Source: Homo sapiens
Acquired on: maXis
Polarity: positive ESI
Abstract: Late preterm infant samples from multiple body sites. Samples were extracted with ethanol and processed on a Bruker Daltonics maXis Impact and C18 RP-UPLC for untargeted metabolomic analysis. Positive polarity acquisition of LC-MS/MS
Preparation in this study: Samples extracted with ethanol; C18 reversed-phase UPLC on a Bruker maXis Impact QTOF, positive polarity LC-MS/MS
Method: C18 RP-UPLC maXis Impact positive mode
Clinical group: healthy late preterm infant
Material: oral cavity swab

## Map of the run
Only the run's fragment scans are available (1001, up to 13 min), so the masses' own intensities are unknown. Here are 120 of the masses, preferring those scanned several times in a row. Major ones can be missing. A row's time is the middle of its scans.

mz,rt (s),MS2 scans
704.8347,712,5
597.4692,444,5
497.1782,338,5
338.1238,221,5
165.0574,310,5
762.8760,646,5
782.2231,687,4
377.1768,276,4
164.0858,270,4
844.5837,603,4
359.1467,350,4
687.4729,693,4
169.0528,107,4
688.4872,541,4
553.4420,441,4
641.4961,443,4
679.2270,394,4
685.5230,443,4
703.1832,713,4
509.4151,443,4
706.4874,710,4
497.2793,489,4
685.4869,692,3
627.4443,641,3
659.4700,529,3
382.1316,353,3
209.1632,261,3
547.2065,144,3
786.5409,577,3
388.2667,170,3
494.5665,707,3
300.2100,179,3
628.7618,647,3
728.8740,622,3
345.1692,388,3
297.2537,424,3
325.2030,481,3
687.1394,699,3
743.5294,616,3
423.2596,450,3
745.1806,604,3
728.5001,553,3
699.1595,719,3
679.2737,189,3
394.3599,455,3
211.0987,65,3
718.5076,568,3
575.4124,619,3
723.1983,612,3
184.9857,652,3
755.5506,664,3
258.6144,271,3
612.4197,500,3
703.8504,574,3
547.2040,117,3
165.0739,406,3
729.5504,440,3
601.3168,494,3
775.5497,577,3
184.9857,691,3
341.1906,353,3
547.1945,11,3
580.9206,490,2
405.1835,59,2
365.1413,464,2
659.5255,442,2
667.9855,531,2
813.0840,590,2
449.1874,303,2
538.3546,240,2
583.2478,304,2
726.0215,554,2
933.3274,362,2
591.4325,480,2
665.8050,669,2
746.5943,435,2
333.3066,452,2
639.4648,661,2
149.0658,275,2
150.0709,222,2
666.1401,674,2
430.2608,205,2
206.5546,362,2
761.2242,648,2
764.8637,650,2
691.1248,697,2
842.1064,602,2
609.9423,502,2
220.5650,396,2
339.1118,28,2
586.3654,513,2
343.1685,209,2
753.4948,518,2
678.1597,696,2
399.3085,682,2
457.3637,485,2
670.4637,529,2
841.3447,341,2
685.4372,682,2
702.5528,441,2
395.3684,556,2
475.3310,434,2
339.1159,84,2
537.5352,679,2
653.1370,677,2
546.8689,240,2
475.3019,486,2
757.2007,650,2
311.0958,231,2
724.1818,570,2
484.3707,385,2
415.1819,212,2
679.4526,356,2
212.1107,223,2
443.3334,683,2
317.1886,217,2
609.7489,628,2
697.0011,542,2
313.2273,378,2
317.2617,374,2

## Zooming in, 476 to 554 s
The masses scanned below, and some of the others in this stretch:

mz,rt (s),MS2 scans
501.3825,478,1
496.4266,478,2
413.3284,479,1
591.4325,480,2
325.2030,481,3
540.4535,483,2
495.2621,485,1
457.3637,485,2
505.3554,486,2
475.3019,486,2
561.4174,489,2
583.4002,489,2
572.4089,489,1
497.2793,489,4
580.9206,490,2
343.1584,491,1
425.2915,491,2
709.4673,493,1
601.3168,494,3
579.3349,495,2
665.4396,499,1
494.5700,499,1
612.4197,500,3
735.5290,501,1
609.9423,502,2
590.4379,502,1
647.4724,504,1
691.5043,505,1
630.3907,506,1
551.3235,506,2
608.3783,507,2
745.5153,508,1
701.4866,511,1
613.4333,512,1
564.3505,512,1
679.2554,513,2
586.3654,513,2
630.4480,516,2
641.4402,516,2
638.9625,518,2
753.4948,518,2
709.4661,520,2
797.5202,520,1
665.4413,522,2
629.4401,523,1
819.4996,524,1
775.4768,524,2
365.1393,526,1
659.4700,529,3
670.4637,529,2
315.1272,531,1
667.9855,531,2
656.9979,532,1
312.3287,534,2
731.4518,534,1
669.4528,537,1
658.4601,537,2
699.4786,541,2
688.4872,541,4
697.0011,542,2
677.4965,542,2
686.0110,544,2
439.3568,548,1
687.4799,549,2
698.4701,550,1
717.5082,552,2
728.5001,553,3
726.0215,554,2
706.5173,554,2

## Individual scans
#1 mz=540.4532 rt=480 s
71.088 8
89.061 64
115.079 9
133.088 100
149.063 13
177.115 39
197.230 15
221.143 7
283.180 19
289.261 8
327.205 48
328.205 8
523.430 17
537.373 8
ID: Best ion formula, uncertain: C28H62NO8+. A better scan would help confirm this.
Assigned peaks:
- 327.205 C14H31O8+

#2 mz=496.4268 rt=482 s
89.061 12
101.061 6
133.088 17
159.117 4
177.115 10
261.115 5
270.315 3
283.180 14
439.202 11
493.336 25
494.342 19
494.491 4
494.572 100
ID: Best ion formula, uncertain: C26H58NO7+. A better scan would help confirm this. Much of the strong signal is not assigned to this ion.

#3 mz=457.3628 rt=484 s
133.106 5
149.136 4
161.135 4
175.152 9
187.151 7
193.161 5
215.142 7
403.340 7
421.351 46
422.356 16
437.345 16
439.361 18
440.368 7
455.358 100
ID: Formula candidates: C30H49O3+ 0.12. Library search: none.

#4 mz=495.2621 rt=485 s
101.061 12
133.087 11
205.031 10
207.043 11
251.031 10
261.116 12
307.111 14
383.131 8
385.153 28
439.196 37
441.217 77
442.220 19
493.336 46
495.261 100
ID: Best ion formula, uncertain: C30H40O4P+. A better scan would help confirm this.

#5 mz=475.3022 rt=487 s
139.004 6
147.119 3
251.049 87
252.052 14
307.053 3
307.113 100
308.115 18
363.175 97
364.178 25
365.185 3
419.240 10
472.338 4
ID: C28H44O4P+; most likely C28H43O4P as [M+H]+. No structure assigned. Likely class: Organic phosphoric acids and derivatives.
Assigned peaks:
- 419.240 C24H36O4P+ (C4H8 lost)
- 363.175 C20H28O4P+
- 307.113 C16H20O4P+

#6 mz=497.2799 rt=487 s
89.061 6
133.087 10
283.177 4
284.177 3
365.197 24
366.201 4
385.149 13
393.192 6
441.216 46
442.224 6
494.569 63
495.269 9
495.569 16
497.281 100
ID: Best ion formula, uncertain: C24H41N4O5S+. A better scan would help confirm this.

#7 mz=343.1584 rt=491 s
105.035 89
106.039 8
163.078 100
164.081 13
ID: Tentatively Di(propylene glycol) dibenzoate, CC(COCC(C)OC(=O)c1ccccc1)OC(=O)c1ccccc1 (C20H22O5, [M+H]+). Likely class: Benzene and substituted derivatives.
Possible structures for C20H22O5 [M+H]+ (probability):
- Di(propylene glycol) dibenzoate, CC(COCC(C)OC(=O)c1ccccc1)OC(=O)c1ccccc1 (0.61)
- 2-(2-benzoyloxypropoxy)propyl benzoate, CC(COC(=O)c1ccccc1)OCC(C)OC(=O)c1ccccc1 (0.11)
- 3-(3-benzoyloxypropoxy)propyl benzoate, O=C(OCCCOCCCOC(=O)c1ccccc1)c1ccccc1 (0.10)
- 2-(1-benzoyloxypropan-2-yloxy)propyl benzoate, CC(COC(=O)c1ccccc1)OC(C)COC(=O)c1ccccc1 (0.09)
- not listed (0.09)
Assigned peaks:
- 163.078 C10H11O2+
- 105.035 C7H5O+

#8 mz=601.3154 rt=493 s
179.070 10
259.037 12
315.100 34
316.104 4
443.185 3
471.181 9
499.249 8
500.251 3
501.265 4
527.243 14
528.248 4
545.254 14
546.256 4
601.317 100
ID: C28H51NaO10P+; most likely C28H51O10P as [M+Na]+. No structure assigned. A better scan would help confirm this.
Assigned peaks:
- 601.317 C28H51NaO10P+ precursor
- 545.254 C24H43NaO10P+ (C4H8 lost)
- 527.243 C24H41NaO9P+ (C4H10O lost)
- 471.181 C20H33NaO9P+

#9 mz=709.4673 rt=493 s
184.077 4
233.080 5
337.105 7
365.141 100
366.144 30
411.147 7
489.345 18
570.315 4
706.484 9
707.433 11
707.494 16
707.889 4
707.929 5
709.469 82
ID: Formula candidates: C43H65O8+ 0.13. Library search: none.

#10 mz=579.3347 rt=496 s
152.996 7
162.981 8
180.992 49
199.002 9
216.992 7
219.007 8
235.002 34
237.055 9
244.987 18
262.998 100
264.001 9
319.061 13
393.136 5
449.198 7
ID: Comes out with scan 8, and together they fit one molecule, C28H51O10P, as [M+Na]+ there and [M+H]+ here. So this ion is probably C28H52O10P+.

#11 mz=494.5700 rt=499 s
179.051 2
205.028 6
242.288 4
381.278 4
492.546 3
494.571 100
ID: Best ion formula, uncertain: C34H72N+. A better scan would help confirm this.

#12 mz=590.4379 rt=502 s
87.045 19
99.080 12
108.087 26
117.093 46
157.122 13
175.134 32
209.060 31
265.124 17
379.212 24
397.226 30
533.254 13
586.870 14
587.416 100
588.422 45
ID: By mass alone: 87.045 C4H7O2+. Formula candidates: C35H60NO6+ 0.09. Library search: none.

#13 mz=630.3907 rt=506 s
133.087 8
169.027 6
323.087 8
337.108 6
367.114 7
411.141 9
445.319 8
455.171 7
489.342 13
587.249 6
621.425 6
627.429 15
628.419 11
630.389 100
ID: No confident formula. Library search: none.

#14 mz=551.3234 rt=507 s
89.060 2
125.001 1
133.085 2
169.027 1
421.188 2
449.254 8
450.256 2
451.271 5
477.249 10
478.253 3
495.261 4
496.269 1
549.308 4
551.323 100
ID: Best ion formula, uncertain: C33H44FN2O4+. A better scan would help confirm this.
Possible structures for C33H43FN2O4 [M+H]+ (probability):
- Cc1nc2c(cc(C3CCC(C)(C)CC3)n2C)c(-c2cc(F)c3c(c2C)CCCO3)c1C(OC(C)(C)C)C(=O)O (0.27)
- not listed (0.73)
Assigned peaks:
- 551.323 C33H44FN2O4+ precursor
- 495.261 C29H36FN2O4+ (C4H8 lost)
- 477.249 C30H34FO4+ (C3H10N2 lost)
- 451.271 C31H35N2O+
- 449.254 C29H34FO3+
- 421.188 C25H26FN2O3+

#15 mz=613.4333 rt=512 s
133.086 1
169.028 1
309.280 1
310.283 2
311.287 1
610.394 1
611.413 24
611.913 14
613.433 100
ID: Best ion formula, uncertain: C32H62NaO9+. This ion alone may not settle the call.

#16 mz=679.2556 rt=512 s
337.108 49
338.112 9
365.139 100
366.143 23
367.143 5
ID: Formula candidates: C33H43O15+ 0.21; C26H48O18P+ 0.08. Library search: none.

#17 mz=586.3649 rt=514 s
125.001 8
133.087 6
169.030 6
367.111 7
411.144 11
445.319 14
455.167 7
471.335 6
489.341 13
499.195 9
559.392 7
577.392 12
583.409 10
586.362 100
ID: No confident formula. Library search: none.

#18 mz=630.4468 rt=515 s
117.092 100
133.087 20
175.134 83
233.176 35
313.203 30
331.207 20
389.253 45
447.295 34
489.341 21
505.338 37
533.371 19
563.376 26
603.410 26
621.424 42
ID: No confident formula. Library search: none.

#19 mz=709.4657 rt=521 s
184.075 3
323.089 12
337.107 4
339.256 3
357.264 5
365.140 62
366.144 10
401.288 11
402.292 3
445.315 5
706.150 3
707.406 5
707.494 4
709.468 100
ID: Formula candidates: C43H65O8+ 0.10. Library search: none.

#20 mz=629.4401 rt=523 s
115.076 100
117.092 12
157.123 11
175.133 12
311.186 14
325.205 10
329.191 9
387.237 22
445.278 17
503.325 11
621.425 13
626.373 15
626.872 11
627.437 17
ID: Best ion formula, uncertain: C36H62NaO7+. A better scan would help confirm this.
Assigned peaks:
- 325.205 C18H29O5+
- 175.133 C9H19O3+
- 157.123 C9H17O2+
- 117.092 C6H13O2+
- 115.076 C6H11O2+

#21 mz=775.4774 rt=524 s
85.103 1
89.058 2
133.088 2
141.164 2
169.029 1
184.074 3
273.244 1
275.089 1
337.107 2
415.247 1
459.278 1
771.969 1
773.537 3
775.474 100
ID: By mass alone: 141.164 C10H21+, 89.058 C4H9O2+, 85.103 C6H13+. Commonly read as 89.058 (polyethylene glycol unit), though other structures fit. No confident formula. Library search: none.

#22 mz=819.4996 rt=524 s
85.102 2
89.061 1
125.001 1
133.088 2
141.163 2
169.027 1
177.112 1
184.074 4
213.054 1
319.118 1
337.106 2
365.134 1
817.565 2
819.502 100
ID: By mass alone: 141.163 C10H21+, 89.061 C4H9O2+, 85.102 C6H13+. Commonly read as 89.061 (polyethylene glycol unit), though other structures fit. No confident formula. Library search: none.

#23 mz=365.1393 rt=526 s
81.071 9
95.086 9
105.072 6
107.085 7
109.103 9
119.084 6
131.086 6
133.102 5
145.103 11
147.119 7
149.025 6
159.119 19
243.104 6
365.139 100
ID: Best ion formula, uncertain: C22H21O5+.
Assigned peaks:
- 365.139 C22H21O5+ precursor
- 243.104 C15H15O3+
- 149.025 C8H5O3+
- 147.119 C11H15+
- 145.103 C11H13+
- 133.102 C10H13+
- 131.086 C10H11+
- 119.084 C9H11+
- 109.103 C8H13+
- 107.085 C8H11+
- 95.086 C7H11+
- 81.071 C6H9+

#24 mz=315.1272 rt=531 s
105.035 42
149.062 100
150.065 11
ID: Best ion formula, uncertain: C18H19O5+. Much of the strong signal is not assigned to this ion.

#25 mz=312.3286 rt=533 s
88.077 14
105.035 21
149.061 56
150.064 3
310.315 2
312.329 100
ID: The ion is C20H42NO+. A better scan would help confirm this.

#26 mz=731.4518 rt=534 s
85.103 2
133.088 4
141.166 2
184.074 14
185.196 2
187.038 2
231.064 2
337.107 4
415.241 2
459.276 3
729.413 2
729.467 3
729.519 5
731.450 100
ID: By mass alone: 141.166 C10H21+, 85.103 C6H13+. No confident formula. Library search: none.

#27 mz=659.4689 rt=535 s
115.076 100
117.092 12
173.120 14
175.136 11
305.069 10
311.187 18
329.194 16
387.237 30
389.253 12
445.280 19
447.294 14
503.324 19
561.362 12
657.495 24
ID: Formula candidates: C36H67O10+ 0.08. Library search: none.

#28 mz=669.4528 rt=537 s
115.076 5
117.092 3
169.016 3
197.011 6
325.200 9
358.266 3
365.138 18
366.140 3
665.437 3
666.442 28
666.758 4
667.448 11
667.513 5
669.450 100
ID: Best ion formula, uncertain: C35H67NaO8P+. This ion alone may not settle the call.

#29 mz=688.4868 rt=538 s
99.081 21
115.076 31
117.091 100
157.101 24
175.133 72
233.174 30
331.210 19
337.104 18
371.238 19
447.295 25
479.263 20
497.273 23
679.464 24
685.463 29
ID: No confident formula. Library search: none.

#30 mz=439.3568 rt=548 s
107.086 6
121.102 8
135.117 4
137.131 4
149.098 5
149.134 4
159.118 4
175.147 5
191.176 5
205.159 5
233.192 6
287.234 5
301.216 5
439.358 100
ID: C30H47O2+; most likely C30H46O2 as [M+H]+. No structure assigned.
Possible structures for C30H46O2 [M+H]+ (probability):
- Olean-12-ene-3,11-dione, CC1(C)CCC2(C)CCC3(C)C(=CC(=O)C4C5(C)CCC(=O)C(C)(C)C5CCC43C)C2C1 (0.05)
- CC1(CO)CCC2(C)CCC3(C)C(=CC(=O)C4C5(C)CC=CC(C)(C)C5CCC43C)C2C1 (0.05)
- CC1CCC2(C)CCC3(C)C(=CC(=O)C4C5(C)CCC(=O)C(C)(C)C5CCC43C)C2C1C (0.03)
- not listed (0.87)
Assigned peaks:
- 439.358 C30H47O2+ precursor
- 301.216 C20H29O2+
- 287.234 C20H31O+
- 233.192 C16H25O+
- 205.159 C14H21O+
- 175.147 C13H19+
- 159.118 C12H15+
- 149.134 C11H17+
- 137.131 C10H17+
- 135.117 C10H15+
- 121.102 C9H13+
- 107.086 C8H11+

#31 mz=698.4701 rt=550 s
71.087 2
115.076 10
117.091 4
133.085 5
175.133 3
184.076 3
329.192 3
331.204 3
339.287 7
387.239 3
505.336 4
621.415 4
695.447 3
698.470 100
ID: Tentatively the lipid PC 30:4 (C38H68NO8P, [M+H]+). A better scan would help confirm this.
Assigned peaks:
- 698.470 C38H69NO8P+ precursor
- 339.287 C21H39O3+
- 329.192 C24H25O+
- 175.133 C9H19O3+
- 117.091 C6H13O2+
- 115.076 C6H11O2+
- 71.087 C5H11+

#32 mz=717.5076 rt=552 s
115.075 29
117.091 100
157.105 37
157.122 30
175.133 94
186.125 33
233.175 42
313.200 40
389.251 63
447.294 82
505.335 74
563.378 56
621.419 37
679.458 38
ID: Formula candidates: C39H74O9P+ 0.50. Top candidate: [M+H]+ of C39H73O9P. Assuming C39H74O9P+: peaks explained: 621.419 C32H62O9P+, 563.378 C29H56O8P+, 313.200 C17H29O5+, 233.175 C12H25O4+, 175.133 C9H19O3+, 157.122 C9H17O2+, 117.091 C6H13O2+, 115.075 C6H11O2+. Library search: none.

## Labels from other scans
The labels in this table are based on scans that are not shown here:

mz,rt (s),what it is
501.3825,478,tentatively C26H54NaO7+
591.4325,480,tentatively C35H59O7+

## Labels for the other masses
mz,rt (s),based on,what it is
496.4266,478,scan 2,tentatively C26H58NO7+ (the spectrum may be mixed)
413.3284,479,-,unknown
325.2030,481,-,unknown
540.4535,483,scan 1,tentatively C28H62NO8+
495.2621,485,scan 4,tentatively C30H40O4P+
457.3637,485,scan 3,unknown
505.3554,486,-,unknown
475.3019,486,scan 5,probably C28H43O4P [M+H]+
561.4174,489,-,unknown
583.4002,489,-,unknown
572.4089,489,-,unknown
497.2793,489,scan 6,tentatively C24H41N4O5S+
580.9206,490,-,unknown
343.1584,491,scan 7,"tentatively Di(propylene glycol) dibenzoate, C20H22O5 [M+H]+, usually a lab contaminant"
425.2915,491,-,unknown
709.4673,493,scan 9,unknown
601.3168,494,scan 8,probably C28H51O10P [M+Na]+
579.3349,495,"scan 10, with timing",probably [M+H]+ of the molecule that gives 601.3168 (C28H51O10P)
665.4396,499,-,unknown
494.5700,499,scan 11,tentatively C34H72N+
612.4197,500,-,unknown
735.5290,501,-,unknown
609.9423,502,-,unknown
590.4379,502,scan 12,unknown
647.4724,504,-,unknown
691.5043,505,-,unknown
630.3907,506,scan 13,unknown
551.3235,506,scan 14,tentatively C33H44FN2O4+
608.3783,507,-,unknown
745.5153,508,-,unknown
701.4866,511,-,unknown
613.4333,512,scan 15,tentatively C32H62NaO9+
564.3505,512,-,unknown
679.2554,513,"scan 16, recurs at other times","unknown (perhaps background, or a peak's tail)"
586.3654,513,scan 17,unknown
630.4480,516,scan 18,unknown
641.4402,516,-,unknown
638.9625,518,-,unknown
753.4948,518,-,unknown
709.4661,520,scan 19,unknown
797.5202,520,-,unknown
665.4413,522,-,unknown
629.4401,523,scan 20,tentatively C36H62NaO7+
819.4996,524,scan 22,unknown
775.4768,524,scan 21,unknown
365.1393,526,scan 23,tentatively C22H21O5+
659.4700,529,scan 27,unknown
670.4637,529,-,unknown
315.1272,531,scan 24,tentatively C18H19O5+ (the spectrum may be mixed)
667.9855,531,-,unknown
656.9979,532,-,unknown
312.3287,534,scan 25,probably C20H42NO+
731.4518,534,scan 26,unknown
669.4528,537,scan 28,tentatively C35H67NaO8P+
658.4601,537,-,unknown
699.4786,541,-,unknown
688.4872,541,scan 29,unknown
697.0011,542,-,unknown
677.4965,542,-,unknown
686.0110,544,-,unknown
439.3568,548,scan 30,probably C30H46O2 [M+H]+
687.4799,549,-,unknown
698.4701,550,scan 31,"tentatively PC 30:4, C38H68NO8P [M+H]+"
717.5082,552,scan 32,unknown
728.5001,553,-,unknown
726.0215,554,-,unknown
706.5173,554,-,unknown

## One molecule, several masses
- At 494 s, 2 masses probably come from one molecule, C28H51O10P: 601.3168 [M+Na]+ and 579.3349 [M+H]+.